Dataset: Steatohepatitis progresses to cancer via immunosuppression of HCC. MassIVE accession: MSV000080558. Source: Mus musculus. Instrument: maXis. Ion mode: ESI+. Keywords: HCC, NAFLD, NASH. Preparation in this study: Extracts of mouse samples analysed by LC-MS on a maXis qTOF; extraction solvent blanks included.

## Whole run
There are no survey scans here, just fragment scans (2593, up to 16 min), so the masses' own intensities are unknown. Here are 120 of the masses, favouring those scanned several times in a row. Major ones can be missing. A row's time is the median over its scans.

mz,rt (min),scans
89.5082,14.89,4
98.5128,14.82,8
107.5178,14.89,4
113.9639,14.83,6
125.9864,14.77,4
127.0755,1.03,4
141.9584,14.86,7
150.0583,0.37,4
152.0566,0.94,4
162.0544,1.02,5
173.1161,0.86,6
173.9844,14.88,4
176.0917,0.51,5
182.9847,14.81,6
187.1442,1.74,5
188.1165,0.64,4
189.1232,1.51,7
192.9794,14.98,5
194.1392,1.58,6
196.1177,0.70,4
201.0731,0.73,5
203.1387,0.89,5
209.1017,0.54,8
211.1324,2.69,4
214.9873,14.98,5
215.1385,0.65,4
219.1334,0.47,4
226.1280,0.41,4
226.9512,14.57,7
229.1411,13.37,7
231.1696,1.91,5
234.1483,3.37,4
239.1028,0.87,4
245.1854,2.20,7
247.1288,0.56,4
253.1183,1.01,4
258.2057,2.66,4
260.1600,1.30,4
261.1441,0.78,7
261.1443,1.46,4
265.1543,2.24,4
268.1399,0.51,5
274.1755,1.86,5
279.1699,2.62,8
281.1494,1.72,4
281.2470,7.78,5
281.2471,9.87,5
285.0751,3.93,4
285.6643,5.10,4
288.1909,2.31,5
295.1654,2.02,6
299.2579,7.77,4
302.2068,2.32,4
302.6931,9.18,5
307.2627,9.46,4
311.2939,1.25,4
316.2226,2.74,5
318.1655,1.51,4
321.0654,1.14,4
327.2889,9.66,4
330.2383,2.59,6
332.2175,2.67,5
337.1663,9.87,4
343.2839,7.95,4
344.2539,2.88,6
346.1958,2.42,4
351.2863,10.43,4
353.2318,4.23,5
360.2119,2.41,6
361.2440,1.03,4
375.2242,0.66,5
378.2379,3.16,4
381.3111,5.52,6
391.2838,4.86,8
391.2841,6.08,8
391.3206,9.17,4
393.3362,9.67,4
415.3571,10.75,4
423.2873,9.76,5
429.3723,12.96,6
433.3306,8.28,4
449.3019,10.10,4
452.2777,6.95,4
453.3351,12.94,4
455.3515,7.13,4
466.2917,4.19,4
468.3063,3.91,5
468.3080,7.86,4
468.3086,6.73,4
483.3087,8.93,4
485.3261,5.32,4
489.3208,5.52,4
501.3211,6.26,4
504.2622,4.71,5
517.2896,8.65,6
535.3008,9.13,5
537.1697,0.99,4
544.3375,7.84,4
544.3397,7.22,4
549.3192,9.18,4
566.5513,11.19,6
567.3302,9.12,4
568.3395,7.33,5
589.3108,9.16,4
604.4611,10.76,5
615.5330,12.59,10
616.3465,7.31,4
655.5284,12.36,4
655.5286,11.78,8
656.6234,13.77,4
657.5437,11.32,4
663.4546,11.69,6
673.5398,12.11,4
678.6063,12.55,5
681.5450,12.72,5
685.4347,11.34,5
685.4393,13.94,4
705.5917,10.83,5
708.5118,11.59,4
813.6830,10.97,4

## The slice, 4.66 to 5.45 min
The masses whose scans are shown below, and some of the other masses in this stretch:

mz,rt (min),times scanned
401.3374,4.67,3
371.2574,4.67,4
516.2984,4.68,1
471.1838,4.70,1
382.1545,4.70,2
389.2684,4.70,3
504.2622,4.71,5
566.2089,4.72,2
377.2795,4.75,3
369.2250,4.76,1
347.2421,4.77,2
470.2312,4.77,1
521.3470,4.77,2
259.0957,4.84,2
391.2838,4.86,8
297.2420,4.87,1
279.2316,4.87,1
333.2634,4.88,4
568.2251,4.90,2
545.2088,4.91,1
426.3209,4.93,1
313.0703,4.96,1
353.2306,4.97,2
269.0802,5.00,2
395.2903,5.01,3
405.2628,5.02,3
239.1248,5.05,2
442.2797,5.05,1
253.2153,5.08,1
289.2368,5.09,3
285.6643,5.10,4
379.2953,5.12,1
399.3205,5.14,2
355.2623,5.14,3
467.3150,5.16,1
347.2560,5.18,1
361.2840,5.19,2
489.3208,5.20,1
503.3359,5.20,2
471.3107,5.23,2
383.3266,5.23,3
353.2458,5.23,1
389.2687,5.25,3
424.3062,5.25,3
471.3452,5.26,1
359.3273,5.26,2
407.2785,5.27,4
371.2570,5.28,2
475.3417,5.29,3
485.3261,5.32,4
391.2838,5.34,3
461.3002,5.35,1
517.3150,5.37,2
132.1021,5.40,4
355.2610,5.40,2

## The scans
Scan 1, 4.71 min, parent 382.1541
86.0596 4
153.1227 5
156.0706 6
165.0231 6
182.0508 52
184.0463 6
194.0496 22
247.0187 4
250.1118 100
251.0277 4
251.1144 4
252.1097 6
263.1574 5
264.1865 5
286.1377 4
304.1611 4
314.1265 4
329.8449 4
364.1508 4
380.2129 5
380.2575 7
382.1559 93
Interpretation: Ion C16H24N5O4S+, likely [M+H]+ of C16H23N5O4S; structure open. Likely class: Purine nucleosides.
Fragment ions:
- 86.0596 C4H8NO+
- 165.0231 C6H5N4S+
- 182.0508 C8H10N2OS+•
- 184.0463 C5H6N5O3+ (C11H18OS lost)
- 194.0496 C7H8N5S+ (C9H16O4 lost)
- 250.1118 C11H16N5S+ (C5H8O4 lost)
- 252.1097 C10H14N5O3+ (C6H10OS lost)
- 263.1574 C15H23N2S+ (CHN3O4 lost)
- 314.1265 C12H20N5O3S+ (C4H4O lost)
- 382.1559 C16H24N5O4S+ precursor
Ranked candidates for C16H23N5O4S [M+H]+:
- CSc1nc(NCC=C(C)C)c2ncn(C3OC(CO)C(O)C3O)c2n1 (43%)
- C=C(C)CCNc1nc(SC)nc2c1ncn2C1OC(CO)C(O)C1O (9%)
- other (48%)

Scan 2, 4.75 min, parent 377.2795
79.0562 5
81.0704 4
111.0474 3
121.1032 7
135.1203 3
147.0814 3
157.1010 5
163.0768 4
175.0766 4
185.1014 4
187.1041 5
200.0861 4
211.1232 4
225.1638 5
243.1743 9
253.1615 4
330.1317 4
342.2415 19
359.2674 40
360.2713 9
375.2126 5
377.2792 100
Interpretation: The ion is C22H37N2O3+.
Fragment ions:
- 81.0704 C6H9+
- 157.1010 C12H13+
- 243.1743 C17H23O+ (C5H14N2O2 lost)
- 342.2415 C22H32NO2+ (H2O + NH3 lost)
- 359.2674 C22H35N2O2+ (H2O lost)
- 377.2792 C22H37N2O3+ precursor

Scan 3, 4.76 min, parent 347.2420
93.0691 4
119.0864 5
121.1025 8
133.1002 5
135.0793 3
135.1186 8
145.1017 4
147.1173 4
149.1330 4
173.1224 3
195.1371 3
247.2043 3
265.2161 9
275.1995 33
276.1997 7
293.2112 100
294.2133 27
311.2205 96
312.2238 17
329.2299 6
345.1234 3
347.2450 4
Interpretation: Ion C18H35O6+, likely [M+H]+ of C18H34O6; structure open. Likely class: Fatty Acyls.
Fragment ions:
- 119.0864 C9H11+
- 133.1002 C10H13+
- 145.1017 C11H13+
- 147.1173 C11H15+
- 265.2161 C17H29O2+
- 275.1995 C18H27O2+
- 293.2112 C18H29O3+ (3 H2O lost)
- 311.2205 C18H31O4+ (2 H2O lost)
- 347.2450 C18H35O6+ precursor
Ranked candidates for C18H34O6 [M+H]+:
- Phloionic acid, O=C(O)CCCCCCCC(O)C(O)CCCCCCCC(=O)O (46%)
- 13-(2,3-dihydroxycyclopentyl)-6,7-dihydroxytridecanoic acid, O=C(O)CCCCC(O)C(O)CCCCCCC1CCC(O)C1O (3%)
- other (51%)

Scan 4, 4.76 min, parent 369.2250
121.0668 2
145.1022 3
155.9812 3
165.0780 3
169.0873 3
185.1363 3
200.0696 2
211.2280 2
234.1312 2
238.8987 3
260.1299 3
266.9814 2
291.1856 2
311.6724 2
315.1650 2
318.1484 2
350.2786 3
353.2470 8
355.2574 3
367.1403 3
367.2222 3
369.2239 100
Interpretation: Appears at about the same time as scan 3, and together they fit one molecule, C18H34O6, as [M+H]+ there and [M+Na]+ here. So this ion is probably C18H34NaO6+.

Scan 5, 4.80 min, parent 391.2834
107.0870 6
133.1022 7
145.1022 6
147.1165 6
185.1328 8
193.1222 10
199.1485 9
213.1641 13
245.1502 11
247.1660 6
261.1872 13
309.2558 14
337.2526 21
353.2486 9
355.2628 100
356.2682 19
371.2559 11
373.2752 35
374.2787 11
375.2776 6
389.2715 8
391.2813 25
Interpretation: The ion is C24H39O4+. Likely class: Steroids and steroid derivatives.
Fragment ions:
- 147.1165 C11H15+
- 185.1328 C14H17+
- 193.1222 C12H17O2+ (C12H22O2 lost)
- 199.1485 C15H19+ (C9H20O4 lost)
- 213.1641 C16H21+ (C8H18O4 lost)
- 337.2526 C24H33O+ (3 H2O lost)
- 355.2628 C24H35O2+ (2 H2O lost)
- 373.2752 C24H37O3+ (H2O lost)
- 391.2813 C24H39O4+ precursor
Ranked candidates:
- 3a,7k-chenodeoxy-cholic-acid, CC(CCC(=O)O)C1CCC2C3C(=O)CC4CC(O)CCC4(C)C3CCC12C as [M+H]+ (10%)
- 7alpha-hydroxy-3-oxo-5beta-cholan-24-oate, CC(CCC(=O)O)C1CCC2C3C(O)CC4CC(=O)CCC4(C)C3CCC12C as [M+H]+ (5%)
- 3beta-Hydroxy-11-oxo-5beta-cholan-24-oic Acid, CC(CCC(=O)O)C1CCC2C3CCC4CC(O)CCC4(C)C3C(=O)CC12C as [M+H]+ (5%)
- 1,3,12-Trihydroxycholan-24-oic acid, CC(CCC(=O)O)C1CCC2C3CCC4CC(O)CC(O)C4(C)C3CC(O)C12C as [M+H-H2O]+ (4%)
- 12alpha-hydroxy-3-oxo-5beta-cholan-24-oate, CC(CCC(=O)O)C1CCC2C3CCC4CC(=O)CCC4(C)C3CC(O)C12C as [M+H]+ (3%)
- other (73%)

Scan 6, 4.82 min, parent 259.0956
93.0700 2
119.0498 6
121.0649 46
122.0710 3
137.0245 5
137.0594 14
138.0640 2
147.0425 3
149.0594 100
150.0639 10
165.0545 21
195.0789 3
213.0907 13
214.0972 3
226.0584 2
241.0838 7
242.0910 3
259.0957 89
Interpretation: O-Desmethylangolensin, CC(C(=O)c1ccc(O)cc1O)c1ccc(O)cc1; C15H14O4, [M+H]+. No standard was run. Likely class: Stilbenes.
Fragment ions:
- 119.0498 C8H7O+ (C7H8O3 lost)
- 121.0649 C8H9O+ from *C(C)c1ccc(O)cc1
- 137.0594 C8H9O2+ (C7H6O2 lost)
- 149.0594 C9H9O2+ from *C(=O)C(C)c1ccc(O)cc1
- 165.0545 C9H9O3+ from *C(C)C(=O)c1ccc(O)cc1O
- 213.0907 C14H13O2+ (CH2O2 lost)
- 259.0957 C15H15O4+ precursor
Ranked candidates for C15H14O4 [M+H]+:
- O-Desmethylangolensin, CC(C(=O)c1ccc(O)cc1O)c1ccc(O)cc1 (97%)
- other (3%)

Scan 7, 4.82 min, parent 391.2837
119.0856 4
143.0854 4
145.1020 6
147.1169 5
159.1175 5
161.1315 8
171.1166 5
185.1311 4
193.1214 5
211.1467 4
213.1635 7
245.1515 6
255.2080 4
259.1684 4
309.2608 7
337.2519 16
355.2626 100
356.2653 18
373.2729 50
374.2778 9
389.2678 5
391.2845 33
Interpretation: The ion is C24H39O4+. Likely class: Steroids and steroid derivatives.
Fragment ions:
- 119.0856 C9H11+
- 143.0854 C11H11+
- 145.1020 C11H13+
- 147.1169 C11H15+
- 159.1175 C12H15+
- 161.1315 C12H17+
- 171.1166 C13H15+
- 193.1214 C12H17O2+ (C12H22O2 lost)
- 213.1635 C16H21+ (C8H18O4 lost)
- 259.1684 C17H23O2+ (C7H16O2 lost)
- 337.2519 C24H33O+ (3 H2O lost)
- 355.2626 C24H35O2+ (2 H2O lost)
- 373.2729 C24H37O3+ (H2O lost)
- 391.2845 C24H39O4+ precursor

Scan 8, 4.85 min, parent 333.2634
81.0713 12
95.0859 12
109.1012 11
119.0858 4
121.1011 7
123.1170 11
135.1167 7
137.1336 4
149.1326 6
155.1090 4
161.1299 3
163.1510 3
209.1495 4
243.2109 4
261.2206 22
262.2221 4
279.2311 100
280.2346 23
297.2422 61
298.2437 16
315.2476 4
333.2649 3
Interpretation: Ion C18H37O5+, likely [M+H]+ of C18H36O5; structure open. Likely class: Fatty Acyls.
Fragment ions:
- 95.0859 C7H11+
- 109.1012 C8H13+
- 119.0858 C9H11+
- 121.1011 C9H13+
- 123.1170 C9H15+
- 135.1167 C10H15+
- 149.1326 C11H17+
- 243.2109 C18H27+
- 261.2206 C18H29O+
- 279.2311 C18H31O2+ (3 H2O lost)
- 297.2422 C18H33O3+ (2 H2O lost)
- 333.2649 C18H37O5+ precursor

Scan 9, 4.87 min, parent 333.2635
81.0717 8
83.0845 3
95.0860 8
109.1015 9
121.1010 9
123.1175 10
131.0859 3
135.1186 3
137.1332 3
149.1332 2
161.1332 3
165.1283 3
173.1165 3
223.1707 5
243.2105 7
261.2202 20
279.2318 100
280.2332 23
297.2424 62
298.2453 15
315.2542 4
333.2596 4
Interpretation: Ion C18H37O5+, likely [M+H]+ of C18H36O5; structure open. Likely class: Fatty Acyls.
Fragment ions:
- 95.0860 C7H11+
- 109.1015 C8H13+
- 121.1010 C9H13+
- 123.1175 C9H15+
- 243.2105 C18H27+
- 261.2202 C18H29O+
- 279.2318 C18H31O2+ (3 H2O lost)
- 297.2424 C18H33O3+ (2 H2O lost)
- 315.2542 C18H35O4+ (H2O lost)
- 333.2596 C18H37O5+ precursor

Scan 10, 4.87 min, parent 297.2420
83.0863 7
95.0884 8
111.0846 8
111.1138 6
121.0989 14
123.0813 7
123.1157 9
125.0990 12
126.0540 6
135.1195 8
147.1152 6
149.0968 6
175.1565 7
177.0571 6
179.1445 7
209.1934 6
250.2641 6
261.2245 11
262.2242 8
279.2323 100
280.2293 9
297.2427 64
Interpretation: Appears at about the same time as scan 8, and the two masses fit one molecule, C18H36O5, as [M+H]+ there and [M+H-2H2O]+ here. That would make the ion C18H33O3+.
Fragment ions:
- 83.0863 C6H11+
- 123.0813 C8H11O+ (C10H22O2 lost)
- 149.0968 C10H13O+
- 279.2323 C18H31O2+ (H2O lost)
- 297.2427 C18H33O3+ precursor

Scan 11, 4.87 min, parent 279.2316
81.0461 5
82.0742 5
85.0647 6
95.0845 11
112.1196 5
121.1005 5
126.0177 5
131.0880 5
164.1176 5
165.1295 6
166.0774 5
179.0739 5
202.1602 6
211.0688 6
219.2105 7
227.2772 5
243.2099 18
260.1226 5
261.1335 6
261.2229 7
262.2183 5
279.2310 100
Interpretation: The ion is C18H31O2+.

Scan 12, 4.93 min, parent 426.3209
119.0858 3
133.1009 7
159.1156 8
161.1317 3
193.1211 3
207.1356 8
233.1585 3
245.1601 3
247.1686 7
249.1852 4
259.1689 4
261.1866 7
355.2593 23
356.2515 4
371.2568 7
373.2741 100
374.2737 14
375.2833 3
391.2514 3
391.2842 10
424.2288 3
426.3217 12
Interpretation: Likely cholic acid, CC(CCC(=O)O)C1CCC2C3C(O)CC4CC(O)CCC4(C)C3CC(O)C12C or a close isomer (C24H40O5, [M+NH4]+). Likely class: Steroids and steroid derivatives. A better scan would help confirm this.
Fragment ions:
- 133.1009 C10H13+
- 373.2741 C24H37O3+ (2 H2O + NH3 lost)
- 391.2842 C24H39O4+ (H2O + NH3 lost)
- 426.3217 C24H44NO5+ precursor
Ranked candidates for C24H40O5 [M+NH4]+:
- cholic acid, CC(CCC(=O)O)C1CCC2C3C(O)CC4CC(O)CCC4(C)C3CC(O)C12C (20%)
- Muricholic acid, CC(CCC(=O)O)C1CCC2C3C(O)C(O)C4CC(O)CCC4(C)C3CCC12C (9%)
- 1,3,12-Trihydroxycholan-24-oic acid, CC(CCC(=O)O)C1CCC2C3CCC4CC(O)CC(O)C4(C)C3CC(O)C12C (3%)
- 6a,12a-Dihydroxylithocholic acid, CC(CCC(=O)O)C1CCC2C3CC(O)C4CC(O)CCC4(C)C3CC(O)C12C (3%)
- other (65%)

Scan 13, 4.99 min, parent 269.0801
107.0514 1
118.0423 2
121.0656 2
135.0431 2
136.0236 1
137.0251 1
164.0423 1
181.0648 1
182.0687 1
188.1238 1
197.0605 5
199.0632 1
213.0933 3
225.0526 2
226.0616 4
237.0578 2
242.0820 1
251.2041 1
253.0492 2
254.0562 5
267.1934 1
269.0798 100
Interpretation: Likely Formononetin, COc1ccc(-c2coc3cc(O)ccc3c2=O)cc1 or a close isomer (C16H12O4, [M+H]+).

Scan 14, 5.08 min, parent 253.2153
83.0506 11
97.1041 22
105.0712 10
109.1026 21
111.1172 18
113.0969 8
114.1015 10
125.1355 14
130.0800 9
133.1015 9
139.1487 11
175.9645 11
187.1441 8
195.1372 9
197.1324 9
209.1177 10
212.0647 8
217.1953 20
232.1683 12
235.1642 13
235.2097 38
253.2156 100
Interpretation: Ion formula probably C16H29O2+.

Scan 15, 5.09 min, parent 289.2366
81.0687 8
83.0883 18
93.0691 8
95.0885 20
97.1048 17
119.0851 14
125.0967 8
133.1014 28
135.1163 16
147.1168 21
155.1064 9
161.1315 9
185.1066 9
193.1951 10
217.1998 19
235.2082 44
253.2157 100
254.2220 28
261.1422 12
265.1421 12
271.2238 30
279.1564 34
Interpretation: Ion formula probably C16H33O4+.

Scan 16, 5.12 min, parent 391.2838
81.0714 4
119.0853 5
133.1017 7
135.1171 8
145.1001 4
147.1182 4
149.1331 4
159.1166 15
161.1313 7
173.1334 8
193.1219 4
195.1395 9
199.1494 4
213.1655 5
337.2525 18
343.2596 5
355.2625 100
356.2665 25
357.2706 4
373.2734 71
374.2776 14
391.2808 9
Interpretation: Elutes with scan 12, and together they fit one molecule, C24H40O5, as [M+NH4]+ there and [M+H-H2O]+ here. The ion is then C24H39O4+.
Fragment ions:
- 119.0853 C9H11+
- 133.1017 C10H13+
- 135.1171 C10H15+
- 149.1331 C11H17+
- 159.1166 C12H15+
- 193.1219 C12H17O2+ (C12H22O2 lost)
- 337.2525 C24H33O+ (3 H2O lost)
- 355.2625 C24H35O2+ (2 H2O lost)
- 373.2734 C24H37O3+ (H2O lost)
- 391.2808 C24H39O4+ precursor

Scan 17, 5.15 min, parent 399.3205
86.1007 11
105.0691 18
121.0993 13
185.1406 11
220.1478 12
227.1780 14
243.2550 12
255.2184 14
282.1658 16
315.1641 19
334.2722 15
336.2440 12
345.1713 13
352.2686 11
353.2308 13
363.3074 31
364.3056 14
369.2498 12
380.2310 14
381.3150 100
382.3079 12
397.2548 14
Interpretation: Ion formula probably C22H43N2O4+. A better scan would help confirm this.

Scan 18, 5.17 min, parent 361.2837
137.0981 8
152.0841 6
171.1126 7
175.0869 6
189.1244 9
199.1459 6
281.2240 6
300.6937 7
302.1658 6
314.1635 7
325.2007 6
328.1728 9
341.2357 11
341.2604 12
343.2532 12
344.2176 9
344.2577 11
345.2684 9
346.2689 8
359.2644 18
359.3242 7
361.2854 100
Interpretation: Ion formula probably C22H37N2O2+. Another ion of the same compound would help confirm this.

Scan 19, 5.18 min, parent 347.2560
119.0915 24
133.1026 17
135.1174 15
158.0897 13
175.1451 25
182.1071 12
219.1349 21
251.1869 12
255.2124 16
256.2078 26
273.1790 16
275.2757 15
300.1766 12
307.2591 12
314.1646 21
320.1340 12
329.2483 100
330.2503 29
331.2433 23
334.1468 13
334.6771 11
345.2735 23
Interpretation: Ion formula probably C22H35O3+. A better scan would help confirm this. Some main peaks are unassigned, so the spectrum may be mixed.

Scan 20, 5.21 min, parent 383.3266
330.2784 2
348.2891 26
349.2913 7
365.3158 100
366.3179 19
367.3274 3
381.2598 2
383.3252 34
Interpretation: Ion C22H43N2O3+, likely [M+H]+ of C22H42N2O3; structure open.
Fragment ions:
- 348.2891 C22H38NO2+ (H2O + NH3 lost)
- 365.3158 C22H41N2O2+ (H2O lost)
- 383.3252 C22H43N2O3+ precursor

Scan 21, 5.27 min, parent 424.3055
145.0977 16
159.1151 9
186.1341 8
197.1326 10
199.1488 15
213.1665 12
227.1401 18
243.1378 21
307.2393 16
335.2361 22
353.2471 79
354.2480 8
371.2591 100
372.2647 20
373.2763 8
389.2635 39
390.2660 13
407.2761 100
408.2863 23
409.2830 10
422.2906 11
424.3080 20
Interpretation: Likely 3-alpha-7-beta-12-keto, CC(CCC(=O)O)C1CCC2C3C(O)CC4CC(O)CCC4(C)C3CC(=O)C12C or a close isomer (C24H38O5, [M+NH4]+).

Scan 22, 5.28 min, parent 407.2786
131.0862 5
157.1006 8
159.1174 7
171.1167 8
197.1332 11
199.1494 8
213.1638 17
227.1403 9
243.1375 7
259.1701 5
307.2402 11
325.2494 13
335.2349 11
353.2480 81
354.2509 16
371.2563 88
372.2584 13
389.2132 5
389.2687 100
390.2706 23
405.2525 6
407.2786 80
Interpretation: Elutes with scan 21, and together they fit one molecule, C24H38O5, as [M+NH4]+ there and [M+H]+ here. C24H38O5, [M+H]+: 3-alpha-7-beta-12-keto or an isomer (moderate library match). CC(CCC(=O)O)C1CCC2C3C(O)CC4CC(O)CCC4(C)C3CC(=O)C12C. Class: Lipids and lipid-like molecules / Steroids and steroid derivatives.
Fragment ions:
- 131.0862 C10H11+
- 157.1006 C12H13+
- 159.1174 C12H15+
- 171.1167 C13H15+
- 197.1332 C15H17+
- 213.1638 C16H21+ (C8H18O5 lost)
- 259.1701 C17H23O2+ (C7H16O3 lost)
- 353.2480 C24H33O2+ (3 H2O lost)
- 371.2563 C24H35O3+ (2 H2O lost)
- 389.2687 C24H37O4+ (H2O lost)
- 407.2786 C24H39O5+ precursor

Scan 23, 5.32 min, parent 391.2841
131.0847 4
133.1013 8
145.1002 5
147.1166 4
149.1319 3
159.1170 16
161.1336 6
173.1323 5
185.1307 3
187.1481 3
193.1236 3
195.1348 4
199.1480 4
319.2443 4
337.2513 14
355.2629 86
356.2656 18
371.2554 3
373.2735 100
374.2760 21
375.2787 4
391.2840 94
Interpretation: The ion is C24H39O4+. Likely class: Steroids and steroid derivatives.
Fragment ions:
- 131.0847 C10H11+
- 133.1013 C10H13+
- 145.1002 C11H13+
- 159.1170 C12H15+
- 173.1323 C13H17+
- 337.2513 C24H33O+ (3 H2O lost)
- 355.2629 C24H35O2+ (2 H2O lost)
- 373.2735 C24H37O3+ (H2O lost)
- 391.2840 C24H39O4+ precursor

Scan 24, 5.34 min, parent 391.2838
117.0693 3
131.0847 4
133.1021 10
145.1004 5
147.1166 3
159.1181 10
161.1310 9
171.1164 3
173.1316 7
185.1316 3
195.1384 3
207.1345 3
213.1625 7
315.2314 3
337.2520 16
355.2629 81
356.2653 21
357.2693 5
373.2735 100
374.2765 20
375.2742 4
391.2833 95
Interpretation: The ion is C24H39O4+. Likely class: Steroids and steroid derivatives.
Fragment ions:
- 131.0847 C10H11+
- 133.1021 C10H13+
- 145.1004 C11H13+
- 173.1316 C13H17+
- 337.2520 C24H33O+ (3 H2O lost)
- 355.2629 C24H35O2+ (2 H2O lost)
- 373.2735 C24H37O3+ (H2O lost)
- 391.2833 C24H39O4+ precursor

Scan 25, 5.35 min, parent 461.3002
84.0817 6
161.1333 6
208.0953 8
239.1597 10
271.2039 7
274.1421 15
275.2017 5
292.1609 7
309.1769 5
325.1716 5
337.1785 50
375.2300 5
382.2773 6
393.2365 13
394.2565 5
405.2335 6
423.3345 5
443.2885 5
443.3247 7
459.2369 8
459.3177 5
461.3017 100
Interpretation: Mass differences fit C5H8 to 393.2365.

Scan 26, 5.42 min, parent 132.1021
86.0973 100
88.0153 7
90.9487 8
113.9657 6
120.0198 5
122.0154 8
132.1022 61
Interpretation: Ion C6H14NO2+, likely [M+H]+ of C6H13NO2; structure open. Likely class: Carboxylic acids and derivatives.
Fragment ions:
- 86.0973 C5H12N+ (CH2O2 lost)
- 132.1022 C6H14NO2+ precursor
Ranked candidates for C6H13NO2 [M+H]+:
- Isoleucine, CCC(C)C(N)C(=O)O (21%)
- Leucine, CC(C)CC(N)C(=O)O (5%)
- other (74%)

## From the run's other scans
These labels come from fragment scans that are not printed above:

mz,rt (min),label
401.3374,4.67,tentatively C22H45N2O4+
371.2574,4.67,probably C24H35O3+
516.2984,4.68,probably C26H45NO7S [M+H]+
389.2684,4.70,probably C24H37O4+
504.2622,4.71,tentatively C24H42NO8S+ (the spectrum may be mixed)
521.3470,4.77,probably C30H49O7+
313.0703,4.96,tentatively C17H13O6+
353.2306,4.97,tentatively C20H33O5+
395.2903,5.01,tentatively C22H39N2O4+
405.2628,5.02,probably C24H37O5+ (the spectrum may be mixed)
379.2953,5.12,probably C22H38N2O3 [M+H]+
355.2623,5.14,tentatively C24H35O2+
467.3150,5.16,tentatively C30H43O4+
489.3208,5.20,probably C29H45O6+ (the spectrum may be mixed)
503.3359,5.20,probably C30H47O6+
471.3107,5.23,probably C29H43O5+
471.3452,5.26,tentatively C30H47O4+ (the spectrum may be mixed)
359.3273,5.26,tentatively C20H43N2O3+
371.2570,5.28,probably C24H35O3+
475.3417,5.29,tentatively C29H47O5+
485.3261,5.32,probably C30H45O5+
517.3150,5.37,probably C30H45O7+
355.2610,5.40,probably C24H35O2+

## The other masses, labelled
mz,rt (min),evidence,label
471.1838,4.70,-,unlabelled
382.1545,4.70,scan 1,probably C16H23N5O4S [M+H]+
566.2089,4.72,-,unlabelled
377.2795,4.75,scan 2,C22H37N2O3+
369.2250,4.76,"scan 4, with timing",probably [M+Na]+ of the molecule that gives 347.2421 (C18H34O6)
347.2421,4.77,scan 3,probably C18H34O6 [M+H]+
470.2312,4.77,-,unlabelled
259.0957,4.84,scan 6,"O-Desmethylangolensin, C15H14O4 [M+H]+"
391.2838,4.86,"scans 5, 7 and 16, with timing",probably [M+H-H2O]+ of the molecule that gives 426.3209 (likely cholic acid or an isomer)
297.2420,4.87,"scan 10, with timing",probably [M+H-2H2O]+ of the molecule that gives 333.2634 (C18H36O5)
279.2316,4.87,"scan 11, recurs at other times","probably C18H31O2+ (perhaps background, or a peak's tail)"
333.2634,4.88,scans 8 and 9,probably C18H36O5 [M+H]+
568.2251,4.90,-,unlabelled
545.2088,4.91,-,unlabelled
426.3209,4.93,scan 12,"likely cholic acid or an isomer, C24H40O5 [M+NH4]+"
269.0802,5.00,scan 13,"likely Formononetin or an isomer, C16H12O4 [M+H]+"
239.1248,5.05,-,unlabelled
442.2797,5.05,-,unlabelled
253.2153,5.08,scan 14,tentatively C16H29O2+
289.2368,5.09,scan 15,tentatively C16H33O4+
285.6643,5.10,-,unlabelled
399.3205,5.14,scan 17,tentatively C22H43N2O4+
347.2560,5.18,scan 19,tentatively C22H35O3+ (the spectrum may be mixed)
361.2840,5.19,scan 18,tentatively C22H37N2O2+
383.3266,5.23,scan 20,probably C22H42N2O3 [M+H]+
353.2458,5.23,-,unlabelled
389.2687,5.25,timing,probably [M+H-H2O]+ of the molecule that gives 424.3062 (likely 3-alpha-7-beta-12-keto or an isomer)
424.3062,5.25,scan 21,"likely 3-alpha-7-beta-12-keto or an isomer, C24H38O5 [M+NH4]+"
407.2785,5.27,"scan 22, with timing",probably [M+H]+ of the molecule that gives 424.3062 (likely 3-alpha-7-beta-12-keto or an isomer)
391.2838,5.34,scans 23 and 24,C24H39O4+
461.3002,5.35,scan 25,unlabelled
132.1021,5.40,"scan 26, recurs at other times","probably C6H13NO2 [M+H]+ (perhaps background, or a peak's tail)"

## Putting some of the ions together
- At 4.77 min, 2 masses probably come from one molecule, C18H34O6: 347.2421 [M+H]+ and 369.2250 [M+Na]+.
- At 4.88 min, 2 masses probably come from one molecule, C18H36O5: 333.2634 [M+H]+ and 297.2420 [M+H-2H2O]+.
- At 4.93 min, 2 masses probably come from one molecule, likely cholic acid or an isomer (C24H40O5): 426.3209 [M+NH4]+ and 391.2838 [M+H-H2O]+.
- At 5.25 min, 3 masses probably come from one molecule, likely 3-alpha-7-beta-12-keto or an isomer (C24H38O5): 424.3062 [M+NH4]+, 407.2785 [M+H]+ and 389.2687 [M+H-H2O]+.